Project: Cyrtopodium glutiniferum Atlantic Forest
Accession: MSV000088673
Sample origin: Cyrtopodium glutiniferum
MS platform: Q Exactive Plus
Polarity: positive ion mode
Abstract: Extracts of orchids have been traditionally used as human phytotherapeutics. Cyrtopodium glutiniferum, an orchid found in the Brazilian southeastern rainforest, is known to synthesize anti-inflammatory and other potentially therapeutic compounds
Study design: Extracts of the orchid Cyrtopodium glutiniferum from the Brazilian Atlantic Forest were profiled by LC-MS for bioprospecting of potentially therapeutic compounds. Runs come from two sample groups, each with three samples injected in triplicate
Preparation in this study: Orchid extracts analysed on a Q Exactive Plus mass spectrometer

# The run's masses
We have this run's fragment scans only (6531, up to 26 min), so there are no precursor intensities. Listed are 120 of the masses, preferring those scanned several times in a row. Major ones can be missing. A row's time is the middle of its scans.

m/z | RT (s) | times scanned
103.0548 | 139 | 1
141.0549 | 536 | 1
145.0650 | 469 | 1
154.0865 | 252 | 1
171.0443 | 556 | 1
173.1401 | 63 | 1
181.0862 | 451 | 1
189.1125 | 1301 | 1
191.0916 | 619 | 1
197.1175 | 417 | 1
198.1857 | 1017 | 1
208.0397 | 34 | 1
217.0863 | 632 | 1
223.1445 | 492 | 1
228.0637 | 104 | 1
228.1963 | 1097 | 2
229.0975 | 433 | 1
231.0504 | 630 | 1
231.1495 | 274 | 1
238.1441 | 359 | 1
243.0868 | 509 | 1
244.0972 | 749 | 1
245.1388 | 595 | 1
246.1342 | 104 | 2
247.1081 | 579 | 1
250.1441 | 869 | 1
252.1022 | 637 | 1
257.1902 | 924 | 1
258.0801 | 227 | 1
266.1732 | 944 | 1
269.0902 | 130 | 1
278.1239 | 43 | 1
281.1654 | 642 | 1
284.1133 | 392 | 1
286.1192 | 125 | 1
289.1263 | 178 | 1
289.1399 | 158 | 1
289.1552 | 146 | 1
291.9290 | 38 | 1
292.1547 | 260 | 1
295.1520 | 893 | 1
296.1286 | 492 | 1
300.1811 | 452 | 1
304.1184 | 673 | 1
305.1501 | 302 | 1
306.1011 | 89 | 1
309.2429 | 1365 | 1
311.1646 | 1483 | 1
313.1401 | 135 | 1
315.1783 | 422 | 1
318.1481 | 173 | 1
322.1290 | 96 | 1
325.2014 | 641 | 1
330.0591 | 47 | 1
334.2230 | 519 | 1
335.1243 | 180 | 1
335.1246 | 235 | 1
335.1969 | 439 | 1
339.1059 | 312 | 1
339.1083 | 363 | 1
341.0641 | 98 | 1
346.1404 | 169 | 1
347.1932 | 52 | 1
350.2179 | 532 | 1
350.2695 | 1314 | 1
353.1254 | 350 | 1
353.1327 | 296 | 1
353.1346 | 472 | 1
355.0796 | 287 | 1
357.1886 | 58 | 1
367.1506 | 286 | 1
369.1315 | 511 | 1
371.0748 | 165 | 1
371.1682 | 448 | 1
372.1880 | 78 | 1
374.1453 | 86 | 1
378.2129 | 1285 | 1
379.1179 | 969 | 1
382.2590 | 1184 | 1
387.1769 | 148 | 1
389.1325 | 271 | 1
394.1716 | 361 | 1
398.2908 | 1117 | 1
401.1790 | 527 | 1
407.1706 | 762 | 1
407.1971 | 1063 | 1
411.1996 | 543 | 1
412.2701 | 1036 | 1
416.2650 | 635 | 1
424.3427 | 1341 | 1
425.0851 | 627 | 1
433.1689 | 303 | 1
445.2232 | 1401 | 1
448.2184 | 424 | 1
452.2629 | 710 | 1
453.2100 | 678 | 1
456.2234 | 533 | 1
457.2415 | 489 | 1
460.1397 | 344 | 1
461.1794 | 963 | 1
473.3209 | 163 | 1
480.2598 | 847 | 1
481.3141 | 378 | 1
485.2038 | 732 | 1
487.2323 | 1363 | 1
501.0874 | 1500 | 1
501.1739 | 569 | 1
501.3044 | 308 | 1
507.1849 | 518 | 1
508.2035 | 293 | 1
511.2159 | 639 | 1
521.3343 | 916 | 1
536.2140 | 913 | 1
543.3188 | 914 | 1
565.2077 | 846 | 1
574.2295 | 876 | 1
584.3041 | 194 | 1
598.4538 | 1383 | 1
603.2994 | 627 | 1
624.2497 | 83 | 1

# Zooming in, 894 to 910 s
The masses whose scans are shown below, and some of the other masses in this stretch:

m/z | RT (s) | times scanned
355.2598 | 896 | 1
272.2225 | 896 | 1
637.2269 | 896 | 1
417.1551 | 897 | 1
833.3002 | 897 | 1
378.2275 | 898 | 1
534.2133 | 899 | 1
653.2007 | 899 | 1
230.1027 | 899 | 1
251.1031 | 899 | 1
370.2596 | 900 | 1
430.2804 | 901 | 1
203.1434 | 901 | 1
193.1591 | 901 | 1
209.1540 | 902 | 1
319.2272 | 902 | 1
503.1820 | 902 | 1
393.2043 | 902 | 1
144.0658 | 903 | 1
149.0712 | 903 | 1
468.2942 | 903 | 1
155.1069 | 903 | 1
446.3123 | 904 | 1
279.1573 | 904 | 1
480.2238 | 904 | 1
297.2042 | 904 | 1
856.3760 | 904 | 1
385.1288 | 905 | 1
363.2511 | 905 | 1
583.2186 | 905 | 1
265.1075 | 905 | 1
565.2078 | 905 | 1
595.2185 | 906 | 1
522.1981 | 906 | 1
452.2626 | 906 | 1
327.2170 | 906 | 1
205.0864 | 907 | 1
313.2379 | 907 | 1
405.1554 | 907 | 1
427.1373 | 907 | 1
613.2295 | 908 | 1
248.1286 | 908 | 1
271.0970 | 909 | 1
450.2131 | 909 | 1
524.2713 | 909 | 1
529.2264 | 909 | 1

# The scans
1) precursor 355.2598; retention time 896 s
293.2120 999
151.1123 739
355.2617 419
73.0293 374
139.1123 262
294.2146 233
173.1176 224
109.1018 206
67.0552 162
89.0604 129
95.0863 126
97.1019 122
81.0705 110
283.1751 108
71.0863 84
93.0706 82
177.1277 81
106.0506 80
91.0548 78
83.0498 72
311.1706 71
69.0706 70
Fragment formulas: 293.2120 C18H29O3+, 151.1123 C10H15O+, 139.1123 C9H15O+, 73.0293 C3H5O2+. Best ion formula, uncertain: C19H35N2O4+.

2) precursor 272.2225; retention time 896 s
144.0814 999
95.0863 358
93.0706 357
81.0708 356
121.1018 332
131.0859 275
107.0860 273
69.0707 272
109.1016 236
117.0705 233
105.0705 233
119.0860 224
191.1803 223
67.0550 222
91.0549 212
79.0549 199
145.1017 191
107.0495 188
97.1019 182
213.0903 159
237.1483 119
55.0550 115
Ion C15H30NO3+, likely [M+NH4]+ of C15H26O3; structure open.

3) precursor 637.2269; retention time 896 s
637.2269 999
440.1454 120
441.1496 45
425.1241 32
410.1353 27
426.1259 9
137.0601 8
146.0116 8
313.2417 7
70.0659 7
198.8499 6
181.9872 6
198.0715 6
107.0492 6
Peaks explained: 137.0601 C8H9O2+, 107.0492 C7H7O+. Tentatively COc1ccc(C(O)C(CO)Oc2c(OC)cc(C3OCC4C(c5cc(OC)c(O)c(OC)c5)OCC34)cc2OC)cc1O or a related isomer (C32H38O12, [M+Na]+). Class: Furanoid lignans.

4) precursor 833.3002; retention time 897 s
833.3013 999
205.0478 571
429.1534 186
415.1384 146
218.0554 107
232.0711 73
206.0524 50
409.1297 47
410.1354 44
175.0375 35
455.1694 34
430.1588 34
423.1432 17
Fragments: 455.1694 C23H28NaO8+, 429.1534 C21H26NaO8+, 415.1384 C20H24NaO8+, 409.1297 C23H21O7+, 205.0478 C9H10NaO4+, 175.0375 C8H8NaO3+. Tentatively COc1cc(C(O)C(CO)Oc2c(OC)cc(C(O)C(CO)Oc3c(OC)cc(C4Oc5c(OC)cc(C=CCO)cc5C4CO)cc3OC)cc2OC)ccc1O or a related isomer (C42H50O16, [M+Na]+).
Candidates for C42H50O16 [M+Na]+, with the chance of each: COc1cc(C(O)C(CO)Oc2c(OC)cc(C(O)C(CO)Oc3c(OC)cc(C4Oc5c(OC)cc(C=CCO)cc5C4CO)cc3OC)cc2OC)ccc1O, p=0.31; COc1cc(C(O)C(CO)Oc2c(OC)cc(C3OCC4C(c5cc(OC)c(OC(CO)C(O)c6ccc(O)c(OC)c6)c(OC)c5)OCC34)cc2OC)ccc1O, p=0.05; Phyllostadimer A, COc1cc(C(O)C2COC(c3cc(OC)c(O)c(OC)c3)C(C3COC(C(O)c4ccc(O)c(OC)c4)COC3c3cc(OC)c(O)c(OC)c3)CO2)ccc1O, p=0.04; COc1cc(C(O)C(CO)Oc2c(OC)cc(C3OCC4C(c5cc(OC)c(OC(CO)C(O)c6cccc(O)c6OC)c(OC)c5)OCC34)cc2OC)ccc1O, p=0.04; not listed, p=0.56

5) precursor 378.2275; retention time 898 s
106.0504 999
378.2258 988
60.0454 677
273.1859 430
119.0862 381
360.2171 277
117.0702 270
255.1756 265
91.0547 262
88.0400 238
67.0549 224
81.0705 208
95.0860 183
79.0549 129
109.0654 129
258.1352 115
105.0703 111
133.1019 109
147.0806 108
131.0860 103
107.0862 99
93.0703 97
Neutral losses: H2O to 360.2171. By mass alone: 119.0862 C9H11+, 117.0702 C9H9+, 106.0504 C3H8NO3+, 91.0547 C7H7+, 88.0400 C3H6NO2+. Commonly read as 91.0547 (benzyl or tropylium), though other structures fit. No confident formula. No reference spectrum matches.

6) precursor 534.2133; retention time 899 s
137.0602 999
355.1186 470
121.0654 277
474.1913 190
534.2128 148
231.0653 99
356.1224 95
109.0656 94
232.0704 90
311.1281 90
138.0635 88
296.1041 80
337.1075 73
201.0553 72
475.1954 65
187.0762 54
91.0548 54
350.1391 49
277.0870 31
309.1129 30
Assigned ions: 355.1186 C20H19O6+, 137.0602 C8H9O2+, 121.0654 C8H9O+, 109.0656 C7H9O+. Composition C30H32NO8+; not identified further.

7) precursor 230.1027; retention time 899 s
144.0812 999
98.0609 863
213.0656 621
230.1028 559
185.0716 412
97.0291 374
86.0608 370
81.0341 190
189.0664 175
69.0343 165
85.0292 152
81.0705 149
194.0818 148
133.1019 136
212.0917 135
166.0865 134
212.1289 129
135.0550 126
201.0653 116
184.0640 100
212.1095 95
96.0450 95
Neutral losses: H2O to 212.0917, 2 H2O to 194.0818, CH2O2 + H2O to 166.0865, C5H8O4 to 98.0609. Fragments: 98.0609 C5H8NO+, 97.0291 C5H5O2+, 86.0608 C4H8NO+, 81.0341 C5H5O+. Composition C10H16NO5+; not identified further.

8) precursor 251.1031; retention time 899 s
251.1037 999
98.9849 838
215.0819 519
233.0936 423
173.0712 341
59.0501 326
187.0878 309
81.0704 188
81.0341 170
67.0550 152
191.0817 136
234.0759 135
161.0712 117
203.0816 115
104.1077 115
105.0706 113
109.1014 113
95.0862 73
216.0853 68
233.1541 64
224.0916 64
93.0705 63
Neutral losses: H2O to 233.0936, 2 H2O to 215.0819, C2H4O2 to 191.0817, CH2O2 + H2O to 187.0878. Assigned ions: 233.0936 C12H13N2O3+, 215.0819 C12H11N2O2+, 173.0712 C10H9N2O+. Best ion formula, uncertain: C12H15N2O4+.
Candidates for C12H14N2O4 [M+H]+, with the chance of each: 2-(furan-2-yl)-5-(2S,3S,4-trihydroxybutyl)pyrazine, OCC(O)C(O)Cc1cnc(-c2ccco2)cn1, p=0.10; 2-(furan-2-yl)-6-(2S,3S,4-trihydroxybutyl)pyrazine, OCC(O)C(O)Cc1cncc(-c2ccco2)n1, p=0.10; not listed, p=0.80

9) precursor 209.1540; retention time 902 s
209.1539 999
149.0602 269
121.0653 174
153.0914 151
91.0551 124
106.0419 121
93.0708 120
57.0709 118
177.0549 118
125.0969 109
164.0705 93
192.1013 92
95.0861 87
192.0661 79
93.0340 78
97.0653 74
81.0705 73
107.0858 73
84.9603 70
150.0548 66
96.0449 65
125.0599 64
Neutral losses: C4H8 to 153.0914. Assigned product ions: 153.0914 C9H13O2+, 125.0969 C8H13O+, 121.0653 C8H9O+, 93.0708 C7H9+, 91.0551 C7H7+, 57.0709 C4H9+. Composition C13H21O2+; not identified further.
Candidates for C13H20O2 [M+H]+, with the chance of each: CC(=O)C=CC12OC1(C)CCCC2(C)C, p=0.19; not listed, p=0.81

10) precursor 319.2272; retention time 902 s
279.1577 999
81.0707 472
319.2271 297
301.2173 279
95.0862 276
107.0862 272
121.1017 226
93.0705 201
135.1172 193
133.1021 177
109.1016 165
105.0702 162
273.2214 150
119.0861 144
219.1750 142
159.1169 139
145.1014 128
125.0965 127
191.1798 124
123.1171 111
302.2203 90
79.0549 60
Neutral losses: H2O to 301.2173, CH2O2 to 273.2214. Fragment formulas: 301.2173 C20H29O2+, 95.0862 C7H11+, 81.0707 C6H9+. Composition C20H31O3+; not identified further.

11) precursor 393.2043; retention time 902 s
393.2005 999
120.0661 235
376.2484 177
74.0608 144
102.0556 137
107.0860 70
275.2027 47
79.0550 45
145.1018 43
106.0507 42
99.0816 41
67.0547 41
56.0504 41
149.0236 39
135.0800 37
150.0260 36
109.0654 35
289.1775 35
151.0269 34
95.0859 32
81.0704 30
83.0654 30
By mass alone: 120.0661 C4H10NO3+, 107.0860 C8H11+, 102.0556 C4H8NO2+, 79.0550 C6H7+, 74.0608 C3H8NO+. No confident formula. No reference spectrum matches.

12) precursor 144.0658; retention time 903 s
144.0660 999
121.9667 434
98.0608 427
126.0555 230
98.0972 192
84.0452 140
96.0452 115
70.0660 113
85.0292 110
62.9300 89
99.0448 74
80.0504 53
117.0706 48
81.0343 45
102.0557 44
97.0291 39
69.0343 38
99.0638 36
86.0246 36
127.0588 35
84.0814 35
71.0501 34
Neutral losses: H2O to 126.0555, CH2O2 to 98.0608, C2H4O2 to 84.0452, C2H2O3 to 70.0660. Fragments: 126.0555 C6H8NO2+, 98.0608 C5H8NO+, 84.0452 C4H6NO+. Composition C6H10NO3+; not identified further.

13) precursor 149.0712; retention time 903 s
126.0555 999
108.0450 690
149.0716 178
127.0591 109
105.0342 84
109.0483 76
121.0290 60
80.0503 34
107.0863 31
Peaks explained: 108.0450 C6H6NO+, 105.0342 C7H5O+. Best ion formula, uncertain: C8H9N2O+. Much of the strong signal is not assigned to this ion.

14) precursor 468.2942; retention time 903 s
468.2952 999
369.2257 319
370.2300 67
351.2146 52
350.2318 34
Ion C23H43NNaO7+, likely [M+Na]+ of C23H43NO7; structure open. This ion alone may not settle the call.

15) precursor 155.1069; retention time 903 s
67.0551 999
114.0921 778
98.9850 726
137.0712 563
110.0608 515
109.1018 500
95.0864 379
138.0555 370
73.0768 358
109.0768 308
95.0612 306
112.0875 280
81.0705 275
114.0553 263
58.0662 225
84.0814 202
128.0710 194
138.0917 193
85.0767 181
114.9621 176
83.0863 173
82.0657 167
Neutral losses: CH2O2 to 109.1018, C2H4O2 to 95.0864. By mass alone: 114.0921 C6H12NO+, 110.0608 C6H8NO+, 109.1018 C8H13+, 109.0768 C6H9N2+, 95.0864 C7H11+. No confident formula. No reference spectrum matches.

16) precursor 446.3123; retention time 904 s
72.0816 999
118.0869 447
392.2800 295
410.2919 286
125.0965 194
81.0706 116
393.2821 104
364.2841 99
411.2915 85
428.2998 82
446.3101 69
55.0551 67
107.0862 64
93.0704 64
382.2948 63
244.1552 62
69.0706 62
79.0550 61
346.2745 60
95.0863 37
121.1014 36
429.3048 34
Appears at about the same time as scan 14, and the two masses fit one molecule, C23H43NO7, as [M+Na]+ there and [M+H]+ here. That would make the ion C23H44NO7+.

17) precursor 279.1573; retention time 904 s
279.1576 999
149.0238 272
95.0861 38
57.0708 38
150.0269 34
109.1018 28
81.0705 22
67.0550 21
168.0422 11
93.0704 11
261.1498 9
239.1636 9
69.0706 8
Fragments: 109.1018 C8H13+, 95.0861 C7H11+, 81.0705 C6H9+, 67.0550 C5H7+, 57.0708 C4H9+. Ion C14H24NaO4+, likely [M+Na]+ of C14H24O4; structure open.

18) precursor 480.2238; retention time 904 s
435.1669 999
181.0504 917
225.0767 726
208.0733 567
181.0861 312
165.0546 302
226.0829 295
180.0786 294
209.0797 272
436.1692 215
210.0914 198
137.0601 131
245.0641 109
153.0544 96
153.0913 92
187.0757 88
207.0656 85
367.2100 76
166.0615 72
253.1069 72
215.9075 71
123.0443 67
Neutral losses: C2H7N to 435.1669. By mass alone: 166.0615 C7H8N3O2+, 123.0443 C7H7O2+. No confident formula. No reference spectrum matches.

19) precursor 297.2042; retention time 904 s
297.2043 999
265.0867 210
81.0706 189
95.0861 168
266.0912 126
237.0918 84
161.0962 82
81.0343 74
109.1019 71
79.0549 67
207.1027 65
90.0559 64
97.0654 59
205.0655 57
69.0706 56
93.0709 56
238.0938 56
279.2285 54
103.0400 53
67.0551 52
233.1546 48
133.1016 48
By mass alone: 95.0861 C7H11+, 90.0559 C3H8NO2+, 81.0706 C6H9+, 81.0343 C5H5O+, 79.0549 C6H7+. No confident formula. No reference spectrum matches.

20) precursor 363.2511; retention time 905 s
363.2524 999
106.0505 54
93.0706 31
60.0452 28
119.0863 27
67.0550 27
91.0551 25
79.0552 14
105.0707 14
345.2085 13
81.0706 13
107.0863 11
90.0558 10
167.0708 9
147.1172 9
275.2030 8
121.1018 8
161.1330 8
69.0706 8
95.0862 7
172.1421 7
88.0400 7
By mass alone: 119.0863 C9H11+, 106.0505 C3H8NO3+, 93.0706 C7H9+, 91.0551 C7H7+, 67.0550 C5H7+. Commonly read as 91.0551 (benzyl or tropylium), though other structures fit. No confident formula. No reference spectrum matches.

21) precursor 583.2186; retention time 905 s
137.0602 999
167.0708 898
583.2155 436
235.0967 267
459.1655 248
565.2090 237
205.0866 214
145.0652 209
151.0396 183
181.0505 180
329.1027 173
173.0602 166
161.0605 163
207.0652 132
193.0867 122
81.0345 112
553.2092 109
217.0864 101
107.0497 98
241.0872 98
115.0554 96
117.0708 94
Neutral losses: H2O to 565.2090, CH2O to 553.2092. Peaks explained: 565.2090 C31H33O10+, 235.0967 C13H15O4+, 167.0708 C9H11O3+, 137.0602 C8H9O2+. Ion C31H35O11+, likely [M+H]+ of C31H34O11; structure open.

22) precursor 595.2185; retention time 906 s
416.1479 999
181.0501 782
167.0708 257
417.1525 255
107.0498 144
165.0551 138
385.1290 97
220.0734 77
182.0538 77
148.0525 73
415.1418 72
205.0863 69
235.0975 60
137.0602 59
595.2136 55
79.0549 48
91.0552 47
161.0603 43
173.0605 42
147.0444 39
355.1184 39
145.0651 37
Best ion formula, uncertain: C32H35O11+. This ion alone may not settle the call.

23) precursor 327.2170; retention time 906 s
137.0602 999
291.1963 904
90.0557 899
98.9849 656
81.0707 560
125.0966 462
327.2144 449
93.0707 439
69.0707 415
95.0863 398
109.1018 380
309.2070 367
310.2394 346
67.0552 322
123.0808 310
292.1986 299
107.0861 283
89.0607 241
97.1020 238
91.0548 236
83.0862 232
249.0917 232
Neutral losses: H2O to 309.2070, 2 H2O to 291.1963. Peaks explained: 291.1963 C18H27O3+, 137.0602 C8H9O2+, 125.0966 C8H13O+, 81.0707 C6H9+. Ion C18H31O5+, likely [M+H]+ of C18H30O5; structure open.

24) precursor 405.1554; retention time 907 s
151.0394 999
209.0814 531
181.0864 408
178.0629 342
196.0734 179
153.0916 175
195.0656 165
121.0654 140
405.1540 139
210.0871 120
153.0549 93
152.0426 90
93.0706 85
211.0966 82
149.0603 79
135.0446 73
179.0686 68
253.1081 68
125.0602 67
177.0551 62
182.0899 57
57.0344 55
Assigned ions: 209.0814 C11H13O4+, 195.0656 C10H11O4+, 181.0864 C10H13O3+, 153.0916 C9H13O2+, 151.0394 C8H7O3+, 121.0654 C8H9O+. Ion C21H25O8+, likely [M+H]+ of C21H24O8; structure open.

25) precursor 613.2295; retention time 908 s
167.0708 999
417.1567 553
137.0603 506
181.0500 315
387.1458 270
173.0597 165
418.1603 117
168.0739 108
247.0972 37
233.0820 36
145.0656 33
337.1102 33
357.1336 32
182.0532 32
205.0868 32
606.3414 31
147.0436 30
Best ion formula, uncertain: C32H37O12+. Class: Furanoid lignans.

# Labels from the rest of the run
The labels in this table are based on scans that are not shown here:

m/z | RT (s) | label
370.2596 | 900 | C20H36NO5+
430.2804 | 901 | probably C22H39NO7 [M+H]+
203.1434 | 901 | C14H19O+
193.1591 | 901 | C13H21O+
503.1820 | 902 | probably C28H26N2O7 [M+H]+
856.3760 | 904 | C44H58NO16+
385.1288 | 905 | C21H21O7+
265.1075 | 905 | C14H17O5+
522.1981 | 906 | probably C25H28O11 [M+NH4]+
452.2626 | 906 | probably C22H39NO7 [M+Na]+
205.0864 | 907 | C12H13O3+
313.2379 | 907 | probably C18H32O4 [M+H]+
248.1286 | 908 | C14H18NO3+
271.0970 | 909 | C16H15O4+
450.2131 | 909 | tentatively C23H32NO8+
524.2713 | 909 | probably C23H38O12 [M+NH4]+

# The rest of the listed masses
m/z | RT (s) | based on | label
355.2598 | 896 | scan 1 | tentatively C19H35N2O4+
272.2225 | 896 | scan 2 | probably C15H26O3 [M+NH4]+
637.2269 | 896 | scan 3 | tentatively COc1ccc(C(O)C(CO)Oc2c(OC)cc(C3OCC4C(c5cc(OC)c(O)c(OC)c5)OCC34)cc2OC)cc1O or an isomer, C32H38O12 [M+Na]+
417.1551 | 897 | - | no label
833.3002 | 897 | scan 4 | tentatively COc1cc(C(O)C(CO)Oc2c(OC)cc(C(O)C(CO)Oc3c(OC)cc(C4Oc5c(OC)cc(C=CCO)cc5C4CO)cc3OC)cc2OC)ccc1O or an isomer, C42H50O16 [M+Na]+
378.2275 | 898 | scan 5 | no label
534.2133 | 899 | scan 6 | C30H32NO8+
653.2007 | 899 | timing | probably [M+K]+ of the molecule that gives 637.2269 (C32H38O12)
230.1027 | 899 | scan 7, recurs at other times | probably C10H16NO5+ (perhaps background, or a peak's tail)
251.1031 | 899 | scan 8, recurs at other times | tentatively C12H15N2O4+ (perhaps background, or a peak's tail)
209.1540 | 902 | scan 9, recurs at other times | C13H21O2+ (perhaps background, or a peak's tail)
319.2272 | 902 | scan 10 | C20H31O3+
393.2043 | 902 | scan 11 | no label
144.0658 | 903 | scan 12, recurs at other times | C6H10NO3+ (perhaps background, or a peak's tail)
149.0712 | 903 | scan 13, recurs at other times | tentatively C8H9N2O+ (the spectrum may be mixed) (perhaps background, or a peak's tail)
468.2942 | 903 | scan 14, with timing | probably [M+Na]+ of the molecule that gives 446.3123 (C23H43NO7)
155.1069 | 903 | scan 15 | no label
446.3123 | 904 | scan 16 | probably C23H43NO7 [M+H]+
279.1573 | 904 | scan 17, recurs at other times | probably C14H24O4 [M+Na]+ (perhaps background, or a peak's tail)
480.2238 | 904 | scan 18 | no label
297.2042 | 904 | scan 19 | no label
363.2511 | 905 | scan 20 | no label
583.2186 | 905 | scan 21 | probably C31H34O11 [M+H]+
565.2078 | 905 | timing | probably [M+H-H2O]+ of the molecule that gives 583.2186 (C31H34O11)
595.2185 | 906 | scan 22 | tentatively C32H35O11+
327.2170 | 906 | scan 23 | probably C18H30O5 [M+H]+
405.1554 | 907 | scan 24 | probably C21H24O8 [M+H]+
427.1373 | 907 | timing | probably [M+Na]+ of the molecule that gives 405.1554 (C21H24O8)
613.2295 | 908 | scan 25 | tentatively C32H37O12+
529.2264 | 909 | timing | probably [M+Na]+ of the molecule that gives 524.2713 (C23H38O12)

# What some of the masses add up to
- At 896 s, 2 masses probably come from one molecule, tentatively COc1ccc(C(O)C(CO)Oc2c(OC)cc(C3OCC4C(c5cc(OC)c(O)c(OC)c5)OCC34)cc2OC)cc1O or an isomer (C32H38O12): 637.2269 [M+Na]+ and 653.2007 [M+K]+.
- At 904 s, 2 masses probably come from one molecule, C23H43NO7: 446.3123 [M+H]+ and 468.2942 [M+Na]+.
- At 905 s, 2 masses probably come from one molecule, C31H34O11: 583.2186 [M+H]+ and 565.2078 [M+H-H2O]+.
- At 907 s, 2 masses probably come from one molecule, C21H24O8: 405.1554 [M+H]+ and 427.1373 [M+Na]+.
- At 909 s, 2 masses probably come from one molecule, C23H38O12: 524.2713 [M+NH4]+ and 529.2264 [M+Na]+.